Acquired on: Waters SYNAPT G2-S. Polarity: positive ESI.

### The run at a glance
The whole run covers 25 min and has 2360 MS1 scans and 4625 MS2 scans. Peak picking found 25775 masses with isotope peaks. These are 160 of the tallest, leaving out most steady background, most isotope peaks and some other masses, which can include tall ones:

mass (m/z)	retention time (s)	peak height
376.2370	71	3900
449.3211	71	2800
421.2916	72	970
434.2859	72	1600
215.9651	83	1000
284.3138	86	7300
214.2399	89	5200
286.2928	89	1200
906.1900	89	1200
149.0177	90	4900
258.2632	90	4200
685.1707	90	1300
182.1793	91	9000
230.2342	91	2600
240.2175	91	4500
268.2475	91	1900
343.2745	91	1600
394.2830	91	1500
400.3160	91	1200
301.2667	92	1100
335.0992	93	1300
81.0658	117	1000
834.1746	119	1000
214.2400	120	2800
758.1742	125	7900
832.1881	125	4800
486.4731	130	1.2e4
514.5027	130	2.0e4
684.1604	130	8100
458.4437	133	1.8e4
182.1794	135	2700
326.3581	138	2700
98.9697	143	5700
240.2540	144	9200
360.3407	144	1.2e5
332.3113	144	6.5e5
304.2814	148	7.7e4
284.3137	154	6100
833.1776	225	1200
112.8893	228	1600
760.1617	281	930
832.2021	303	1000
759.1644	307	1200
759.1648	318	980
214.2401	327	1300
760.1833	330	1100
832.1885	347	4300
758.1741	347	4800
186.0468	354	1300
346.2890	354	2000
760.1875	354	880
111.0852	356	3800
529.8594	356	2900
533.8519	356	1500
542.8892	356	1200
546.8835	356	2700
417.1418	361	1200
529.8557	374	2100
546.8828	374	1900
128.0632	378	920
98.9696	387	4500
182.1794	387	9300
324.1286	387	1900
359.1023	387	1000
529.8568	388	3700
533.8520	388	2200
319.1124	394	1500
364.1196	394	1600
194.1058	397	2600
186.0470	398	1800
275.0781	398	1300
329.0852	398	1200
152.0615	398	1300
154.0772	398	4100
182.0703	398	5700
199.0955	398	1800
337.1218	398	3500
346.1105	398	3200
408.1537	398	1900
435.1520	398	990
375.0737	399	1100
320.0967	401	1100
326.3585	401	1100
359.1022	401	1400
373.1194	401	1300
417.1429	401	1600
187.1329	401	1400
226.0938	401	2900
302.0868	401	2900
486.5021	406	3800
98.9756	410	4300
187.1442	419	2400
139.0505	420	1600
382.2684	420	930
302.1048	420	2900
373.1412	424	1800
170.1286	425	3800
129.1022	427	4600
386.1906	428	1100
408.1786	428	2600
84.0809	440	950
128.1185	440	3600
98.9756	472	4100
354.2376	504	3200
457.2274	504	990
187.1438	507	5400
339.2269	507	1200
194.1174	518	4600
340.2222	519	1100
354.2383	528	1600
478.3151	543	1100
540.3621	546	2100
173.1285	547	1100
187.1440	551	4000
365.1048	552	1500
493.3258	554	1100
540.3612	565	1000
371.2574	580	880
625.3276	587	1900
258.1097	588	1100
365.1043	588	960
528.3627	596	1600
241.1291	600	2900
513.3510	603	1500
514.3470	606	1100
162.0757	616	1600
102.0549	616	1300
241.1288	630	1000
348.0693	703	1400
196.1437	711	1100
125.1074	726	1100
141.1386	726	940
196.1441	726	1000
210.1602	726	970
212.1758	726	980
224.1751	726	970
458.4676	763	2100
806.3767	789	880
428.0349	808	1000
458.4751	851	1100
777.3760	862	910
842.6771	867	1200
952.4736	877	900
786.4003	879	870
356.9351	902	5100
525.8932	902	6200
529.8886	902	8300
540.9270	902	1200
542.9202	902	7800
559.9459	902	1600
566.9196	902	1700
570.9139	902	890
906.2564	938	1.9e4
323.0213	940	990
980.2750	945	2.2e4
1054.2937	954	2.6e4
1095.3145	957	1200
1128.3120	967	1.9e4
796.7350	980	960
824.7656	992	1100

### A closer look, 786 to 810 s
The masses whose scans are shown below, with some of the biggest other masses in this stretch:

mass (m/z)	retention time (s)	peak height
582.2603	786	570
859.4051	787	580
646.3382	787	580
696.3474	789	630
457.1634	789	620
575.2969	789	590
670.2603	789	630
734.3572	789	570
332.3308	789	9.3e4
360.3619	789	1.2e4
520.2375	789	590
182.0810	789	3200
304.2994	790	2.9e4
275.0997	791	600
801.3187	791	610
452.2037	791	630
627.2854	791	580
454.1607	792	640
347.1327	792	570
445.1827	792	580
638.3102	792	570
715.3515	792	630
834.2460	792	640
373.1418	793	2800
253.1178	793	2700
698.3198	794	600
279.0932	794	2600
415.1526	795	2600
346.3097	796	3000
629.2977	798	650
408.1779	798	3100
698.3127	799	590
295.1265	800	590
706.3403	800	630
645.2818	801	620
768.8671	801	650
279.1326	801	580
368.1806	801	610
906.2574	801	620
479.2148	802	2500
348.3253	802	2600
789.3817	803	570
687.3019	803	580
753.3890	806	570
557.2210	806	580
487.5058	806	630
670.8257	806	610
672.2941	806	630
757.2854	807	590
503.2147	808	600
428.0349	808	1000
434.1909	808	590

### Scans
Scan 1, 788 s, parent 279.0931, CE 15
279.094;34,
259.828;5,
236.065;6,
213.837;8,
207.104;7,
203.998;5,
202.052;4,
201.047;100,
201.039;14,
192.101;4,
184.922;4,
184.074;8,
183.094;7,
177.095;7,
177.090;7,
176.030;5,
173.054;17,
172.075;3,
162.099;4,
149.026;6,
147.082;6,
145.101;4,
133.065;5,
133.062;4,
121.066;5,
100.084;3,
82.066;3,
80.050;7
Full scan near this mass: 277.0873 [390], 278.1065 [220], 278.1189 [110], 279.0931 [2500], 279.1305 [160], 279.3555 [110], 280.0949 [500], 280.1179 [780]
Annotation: Tentatively Triphenylphosphine oxide, O=P(c1ccccc1)(c1ccccc1)c1ccccc1 (C18H15OP, [M+H]+). Likely class: Benzene and substituted derivatives.
Peak formulas, by exact mass:
m/z 201.047 C12H10OP+ (loss of C6H6)
m/z 279.094 C18H16OP+ precursor
Ranked candidates for C18H15OP [M+H]+:
Triphenylphosphine oxide, O=P(c1ccccc1)(c1ccccc1)c1ccccc1, p=0.62
something else, p=0.38

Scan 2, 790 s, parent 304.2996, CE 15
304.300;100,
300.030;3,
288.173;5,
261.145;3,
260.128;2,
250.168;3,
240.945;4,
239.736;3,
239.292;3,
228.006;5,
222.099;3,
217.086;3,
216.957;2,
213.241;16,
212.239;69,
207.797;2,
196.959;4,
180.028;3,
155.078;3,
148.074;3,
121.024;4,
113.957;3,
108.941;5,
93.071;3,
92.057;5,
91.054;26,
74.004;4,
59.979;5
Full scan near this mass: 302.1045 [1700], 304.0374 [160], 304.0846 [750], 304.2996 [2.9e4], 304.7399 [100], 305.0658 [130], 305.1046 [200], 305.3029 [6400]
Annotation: Tentatively Benzododecinium, CCCCCCCCCCCC[N+](C)(C)Cc1ccccc1 or a related isomer (C21H38N, [M]+). Likely class: Benzene and substituted derivatives.
Peak formulas, by exact mass:
m/z 91.054 C7H7+
m/z 93.071 C7H9+
m/z 212.239 C14H30N+ (loss of C7H8)
m/z 304.300 C21H38N+ precursor

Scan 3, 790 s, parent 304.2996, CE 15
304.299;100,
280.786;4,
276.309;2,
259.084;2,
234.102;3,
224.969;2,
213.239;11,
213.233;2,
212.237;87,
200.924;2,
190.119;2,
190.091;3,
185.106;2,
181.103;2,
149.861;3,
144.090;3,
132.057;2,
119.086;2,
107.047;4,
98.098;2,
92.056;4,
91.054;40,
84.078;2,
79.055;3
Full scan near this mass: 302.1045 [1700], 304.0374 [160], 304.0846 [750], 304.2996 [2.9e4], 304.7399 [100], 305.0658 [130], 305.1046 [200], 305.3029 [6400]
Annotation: Tentatively Benzododecinium, CCCCCCCCCCCC[N+](C)(C)Cc1ccccc1 or a related isomer (C21H38N, [M]+). Likely class: Benzene and substituted derivatives. A better scan would help confirm this.
Peak formulas, by exact mass:
m/z 91.054 C7H7+
m/z 212.237 C14H30N+ (loss of C7H8)
m/z 304.299 C21H38N+ precursor

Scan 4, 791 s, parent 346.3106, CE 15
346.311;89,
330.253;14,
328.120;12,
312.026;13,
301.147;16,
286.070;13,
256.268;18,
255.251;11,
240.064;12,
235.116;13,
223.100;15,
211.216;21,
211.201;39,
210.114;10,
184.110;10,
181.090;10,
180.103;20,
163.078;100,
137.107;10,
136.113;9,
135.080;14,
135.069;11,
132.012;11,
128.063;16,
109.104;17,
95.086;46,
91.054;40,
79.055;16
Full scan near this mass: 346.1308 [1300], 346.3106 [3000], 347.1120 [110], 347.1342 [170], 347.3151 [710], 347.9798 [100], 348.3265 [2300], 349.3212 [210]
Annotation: Fragments with one fitting formula: 137.107 C8H13N2+, 136.113 C9H14N+, 95.086 C7H11+, 79.055 C6H7+.

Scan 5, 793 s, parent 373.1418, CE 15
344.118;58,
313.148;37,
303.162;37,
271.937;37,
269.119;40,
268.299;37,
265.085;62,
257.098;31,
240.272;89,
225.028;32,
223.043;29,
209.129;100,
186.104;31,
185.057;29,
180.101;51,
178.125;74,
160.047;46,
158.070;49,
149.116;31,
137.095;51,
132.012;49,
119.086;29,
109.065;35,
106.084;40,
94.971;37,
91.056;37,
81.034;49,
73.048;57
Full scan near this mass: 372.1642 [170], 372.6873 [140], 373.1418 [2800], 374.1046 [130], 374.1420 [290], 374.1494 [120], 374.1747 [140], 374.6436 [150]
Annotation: Fragments with one fitting formula: 149.116 C7H17O3+, 106.084 C4H12NO2+.

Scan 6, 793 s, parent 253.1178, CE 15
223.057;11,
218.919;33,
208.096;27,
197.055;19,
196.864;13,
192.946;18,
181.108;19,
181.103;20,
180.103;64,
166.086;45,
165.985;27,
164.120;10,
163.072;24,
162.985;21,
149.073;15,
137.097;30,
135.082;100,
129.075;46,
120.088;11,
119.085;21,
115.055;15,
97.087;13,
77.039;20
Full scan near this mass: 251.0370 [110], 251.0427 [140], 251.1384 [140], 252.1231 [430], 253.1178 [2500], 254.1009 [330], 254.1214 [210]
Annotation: Losses from the precursor: CH3NO to 208.096, C4H8 to 197.055. Fragments with one fitting formula: 137.097 C9H13O+.

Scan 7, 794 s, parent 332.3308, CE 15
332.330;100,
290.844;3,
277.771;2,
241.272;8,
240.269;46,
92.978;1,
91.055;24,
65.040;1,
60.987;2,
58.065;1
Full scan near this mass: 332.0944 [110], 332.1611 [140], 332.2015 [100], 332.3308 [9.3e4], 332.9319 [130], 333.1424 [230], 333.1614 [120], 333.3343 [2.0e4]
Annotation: [M]+ of C23H42N: Benzyl-dimethyl-tetradecylammonium, CCCCCCCCCCCCCC[N+](C)(C)Cc1ccccc1, or an isomer much like it. Likely class: Benzene and substituted derivatives. A better scan would help confirm this.
Peak formulas, by exact mass:
m/z 91.055 C7H7+
m/z 240.269 C16H34N+ (loss of C7H8)
m/z 332.330 C23H42N+ precursor

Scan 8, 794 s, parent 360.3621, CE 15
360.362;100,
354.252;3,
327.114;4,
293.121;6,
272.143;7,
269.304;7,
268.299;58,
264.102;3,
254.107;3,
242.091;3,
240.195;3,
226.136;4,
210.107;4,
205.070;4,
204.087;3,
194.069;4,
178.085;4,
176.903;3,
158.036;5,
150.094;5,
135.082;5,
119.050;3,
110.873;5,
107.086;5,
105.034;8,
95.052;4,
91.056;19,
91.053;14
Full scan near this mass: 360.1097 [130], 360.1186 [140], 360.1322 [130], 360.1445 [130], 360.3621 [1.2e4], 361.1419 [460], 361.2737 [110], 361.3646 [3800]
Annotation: Tentatively Cetalkonium, CCCCCCCCCCCCCCCC[N+](C)(C)Cc1ccccc1 or a related isomer (C25H46N, [M]+). Likely class: Benzene and substituted derivatives.
Peak formulas, by exact mass:
m/z 91.053 C7H7+
m/z 107.086 C8H11+
m/z 268.299 C18H38N+ (loss of C7H8)
m/z 360.362 C25H46N+ precursor

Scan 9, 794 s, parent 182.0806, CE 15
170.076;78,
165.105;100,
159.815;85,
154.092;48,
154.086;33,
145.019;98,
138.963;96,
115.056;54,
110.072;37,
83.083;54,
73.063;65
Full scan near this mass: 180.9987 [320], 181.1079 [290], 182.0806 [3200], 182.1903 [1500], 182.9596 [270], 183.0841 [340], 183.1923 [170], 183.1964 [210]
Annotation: Ion formula probably C9H12NO3+. A better scan would help confirm this. Much of the strong signal is not assigned to this ion.

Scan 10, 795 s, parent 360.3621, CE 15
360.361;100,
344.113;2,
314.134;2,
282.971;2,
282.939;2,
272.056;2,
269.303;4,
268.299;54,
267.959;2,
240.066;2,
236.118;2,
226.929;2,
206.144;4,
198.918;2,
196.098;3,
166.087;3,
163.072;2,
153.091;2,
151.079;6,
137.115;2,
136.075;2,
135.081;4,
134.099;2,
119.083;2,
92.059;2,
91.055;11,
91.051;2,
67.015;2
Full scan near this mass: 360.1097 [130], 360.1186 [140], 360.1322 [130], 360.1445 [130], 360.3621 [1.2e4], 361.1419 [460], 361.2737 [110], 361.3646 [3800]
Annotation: Tentatively Cetalkonium, CCCCCCCCCCCCCCCC[N+](C)(C)Cc1ccccc1 or a related isomer (C25H46N, [M]+). Likely class: Benzene and substituted derivatives.
Peak formulas, by exact mass:
m/z 91.055 C7H7+
m/z 268.299 C18H38N+ (loss of C7H8)
m/z 360.361 C25H46N+ precursor

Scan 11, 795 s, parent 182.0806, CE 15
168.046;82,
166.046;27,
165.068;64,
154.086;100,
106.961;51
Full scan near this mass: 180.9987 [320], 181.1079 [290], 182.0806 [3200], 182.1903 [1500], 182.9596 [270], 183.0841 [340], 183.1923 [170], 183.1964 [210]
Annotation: Ion formula probably C9H12NO3+. Much of the strong signal is not assigned to this ion.

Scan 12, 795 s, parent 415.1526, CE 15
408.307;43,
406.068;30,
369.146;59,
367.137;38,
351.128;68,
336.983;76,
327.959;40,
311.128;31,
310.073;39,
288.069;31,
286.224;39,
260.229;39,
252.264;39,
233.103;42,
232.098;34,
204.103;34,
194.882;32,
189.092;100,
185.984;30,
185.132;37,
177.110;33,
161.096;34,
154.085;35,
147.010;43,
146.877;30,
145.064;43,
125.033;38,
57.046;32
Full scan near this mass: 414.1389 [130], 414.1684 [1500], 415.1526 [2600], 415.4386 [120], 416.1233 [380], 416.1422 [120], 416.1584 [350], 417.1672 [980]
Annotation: Losses from the precursor: CH2O2 to 369.146. Fragments with one fitting formula: 57.046 C2H5N2+.

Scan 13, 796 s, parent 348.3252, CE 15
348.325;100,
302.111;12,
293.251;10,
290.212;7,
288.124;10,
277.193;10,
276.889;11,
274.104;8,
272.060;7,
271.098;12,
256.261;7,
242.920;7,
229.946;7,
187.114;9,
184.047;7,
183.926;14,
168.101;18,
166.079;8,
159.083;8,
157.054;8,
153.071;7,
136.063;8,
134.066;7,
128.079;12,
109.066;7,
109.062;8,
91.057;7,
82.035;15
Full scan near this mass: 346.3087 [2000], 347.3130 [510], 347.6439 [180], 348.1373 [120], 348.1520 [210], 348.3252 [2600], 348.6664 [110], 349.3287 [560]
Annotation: Ion formula probably C23H42NO+. The call may need more than this one scan. Much of the strong signal is not assigned to this ion.

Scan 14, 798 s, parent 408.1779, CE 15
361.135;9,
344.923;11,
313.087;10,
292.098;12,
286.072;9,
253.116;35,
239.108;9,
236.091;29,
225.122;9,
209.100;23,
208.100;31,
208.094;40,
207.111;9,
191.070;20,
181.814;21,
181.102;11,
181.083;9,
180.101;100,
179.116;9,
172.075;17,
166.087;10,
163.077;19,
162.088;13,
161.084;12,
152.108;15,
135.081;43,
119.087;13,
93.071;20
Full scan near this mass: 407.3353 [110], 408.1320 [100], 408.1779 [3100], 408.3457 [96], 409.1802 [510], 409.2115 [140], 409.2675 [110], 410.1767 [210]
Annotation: Fragments with one fitting formula: 152.108 C9H14NO+, 93.071 C7H9+.

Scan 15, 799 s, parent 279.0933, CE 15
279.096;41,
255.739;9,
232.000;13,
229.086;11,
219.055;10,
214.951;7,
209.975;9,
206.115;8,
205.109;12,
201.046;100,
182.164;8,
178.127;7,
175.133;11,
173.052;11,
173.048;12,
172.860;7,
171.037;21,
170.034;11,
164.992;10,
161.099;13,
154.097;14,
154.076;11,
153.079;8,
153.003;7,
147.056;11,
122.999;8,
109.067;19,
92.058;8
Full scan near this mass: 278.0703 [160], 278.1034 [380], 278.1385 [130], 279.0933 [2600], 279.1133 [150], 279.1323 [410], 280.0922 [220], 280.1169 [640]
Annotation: Tentatively Triphenylphosphine oxide, O=P(c1ccccc1)(c1ccccc1)c1ccccc1 (C18H15OP, [M+H]+).

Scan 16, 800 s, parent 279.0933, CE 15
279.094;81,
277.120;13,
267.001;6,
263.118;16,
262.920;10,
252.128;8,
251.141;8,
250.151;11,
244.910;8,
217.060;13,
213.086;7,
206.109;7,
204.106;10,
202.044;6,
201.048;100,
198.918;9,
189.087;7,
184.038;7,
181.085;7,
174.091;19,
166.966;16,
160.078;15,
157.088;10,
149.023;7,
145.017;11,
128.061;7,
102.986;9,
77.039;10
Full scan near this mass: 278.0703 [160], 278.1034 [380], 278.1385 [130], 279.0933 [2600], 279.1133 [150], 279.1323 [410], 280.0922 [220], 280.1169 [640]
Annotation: Ion formula probably C18H16OP+.

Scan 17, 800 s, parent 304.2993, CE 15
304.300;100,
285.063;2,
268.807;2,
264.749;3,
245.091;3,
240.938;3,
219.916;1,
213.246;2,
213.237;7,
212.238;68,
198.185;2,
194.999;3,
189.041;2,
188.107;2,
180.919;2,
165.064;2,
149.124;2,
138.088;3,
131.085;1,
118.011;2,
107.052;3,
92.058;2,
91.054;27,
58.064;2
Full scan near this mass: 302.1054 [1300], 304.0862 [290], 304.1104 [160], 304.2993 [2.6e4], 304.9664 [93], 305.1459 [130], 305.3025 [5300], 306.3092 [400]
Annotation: The ion is C21H38N+. Likely class: Benzene and substituted derivatives. A better scan would help confirm this.
Peak formulas, by exact mass:
m/z 91.054 C7H7+
m/z 212.238 C14H30N+ (loss of C7H8)
m/z 304.300 C21H38N+ precursor

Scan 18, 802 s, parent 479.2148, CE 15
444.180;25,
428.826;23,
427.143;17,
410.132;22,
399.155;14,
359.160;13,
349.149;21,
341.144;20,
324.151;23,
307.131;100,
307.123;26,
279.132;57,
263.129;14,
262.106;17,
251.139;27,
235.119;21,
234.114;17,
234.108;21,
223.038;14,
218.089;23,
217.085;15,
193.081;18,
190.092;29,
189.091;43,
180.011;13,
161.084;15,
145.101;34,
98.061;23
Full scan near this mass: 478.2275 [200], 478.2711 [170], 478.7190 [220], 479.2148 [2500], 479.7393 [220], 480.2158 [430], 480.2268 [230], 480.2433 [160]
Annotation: Losses from the precursor: H2O + NH3 to 444.180.

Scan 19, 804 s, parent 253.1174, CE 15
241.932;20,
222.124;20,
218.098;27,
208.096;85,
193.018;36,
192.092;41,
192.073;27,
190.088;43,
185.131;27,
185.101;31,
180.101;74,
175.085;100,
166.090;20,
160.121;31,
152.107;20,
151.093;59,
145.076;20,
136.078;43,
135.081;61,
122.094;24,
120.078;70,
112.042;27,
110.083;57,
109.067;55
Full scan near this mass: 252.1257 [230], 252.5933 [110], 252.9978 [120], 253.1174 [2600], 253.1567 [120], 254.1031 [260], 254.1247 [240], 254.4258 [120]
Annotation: Losses from the precursor: CH3NO to 208.096. Tentative formulas, best first: C12H17N2O4+, score 0.16.

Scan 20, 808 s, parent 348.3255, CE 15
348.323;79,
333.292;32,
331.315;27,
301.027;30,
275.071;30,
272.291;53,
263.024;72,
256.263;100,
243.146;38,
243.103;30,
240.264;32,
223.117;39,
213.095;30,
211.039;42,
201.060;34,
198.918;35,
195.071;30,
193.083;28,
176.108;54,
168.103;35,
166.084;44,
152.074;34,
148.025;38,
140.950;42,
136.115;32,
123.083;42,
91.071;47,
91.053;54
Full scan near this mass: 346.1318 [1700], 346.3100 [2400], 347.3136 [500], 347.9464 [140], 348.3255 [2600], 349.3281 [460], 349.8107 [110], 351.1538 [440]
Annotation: Ion formula probably C23H42NO+. The call may need more than this one scan. Much of the strong signal is not assigned to this ion.

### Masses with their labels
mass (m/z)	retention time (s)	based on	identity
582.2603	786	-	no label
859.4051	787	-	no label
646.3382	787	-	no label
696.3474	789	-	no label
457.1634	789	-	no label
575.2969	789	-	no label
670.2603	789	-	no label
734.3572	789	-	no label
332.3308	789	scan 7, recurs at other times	likely Benzyl-dimethyl-tetradecylammonium or an isomer, C23H42N [M]+, usually a lab contaminant (perhaps background, or a peak's tail)
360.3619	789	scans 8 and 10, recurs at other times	tentatively Cetalkonium or an isomer, C25H46N [M]+, usually a lab contaminant (perhaps background, or a peak's tail)
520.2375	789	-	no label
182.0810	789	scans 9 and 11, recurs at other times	tentatively C9H12NO3+ (the spectrum may be mixed) (perhaps background, or a peak's tail)
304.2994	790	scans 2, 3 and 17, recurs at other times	tentatively Benzododecinium or an isomer, C21H38N [M]+, usually a lab contaminant (perhaps background, or a peak's tail)
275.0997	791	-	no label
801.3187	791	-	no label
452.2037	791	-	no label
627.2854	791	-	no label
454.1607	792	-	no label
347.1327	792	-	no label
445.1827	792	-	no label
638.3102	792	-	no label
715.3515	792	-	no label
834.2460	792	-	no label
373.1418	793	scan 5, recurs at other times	no label (perhaps background, or a peak's tail)
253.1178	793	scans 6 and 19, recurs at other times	no label (perhaps background, or a peak's tail)
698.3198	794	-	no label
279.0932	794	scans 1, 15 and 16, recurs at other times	tentatively Triphenylphosphine oxide, C18H15OP [M+H]+, usually a lab contaminant (perhaps background, or a peak's tail)
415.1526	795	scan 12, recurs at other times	no label (perhaps background, or a peak's tail)
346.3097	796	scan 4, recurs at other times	no label (perhaps background, or a peak's tail)
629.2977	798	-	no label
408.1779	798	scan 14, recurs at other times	no label (perhaps background, or a peak's tail)
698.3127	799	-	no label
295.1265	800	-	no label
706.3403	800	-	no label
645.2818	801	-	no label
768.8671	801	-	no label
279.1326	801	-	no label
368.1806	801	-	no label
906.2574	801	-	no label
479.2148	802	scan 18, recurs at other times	no label (perhaps background, or a peak's tail)
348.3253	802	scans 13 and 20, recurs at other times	tentatively C23H42NO+ (the spectrum may be mixed) (perhaps background, or a peak's tail)
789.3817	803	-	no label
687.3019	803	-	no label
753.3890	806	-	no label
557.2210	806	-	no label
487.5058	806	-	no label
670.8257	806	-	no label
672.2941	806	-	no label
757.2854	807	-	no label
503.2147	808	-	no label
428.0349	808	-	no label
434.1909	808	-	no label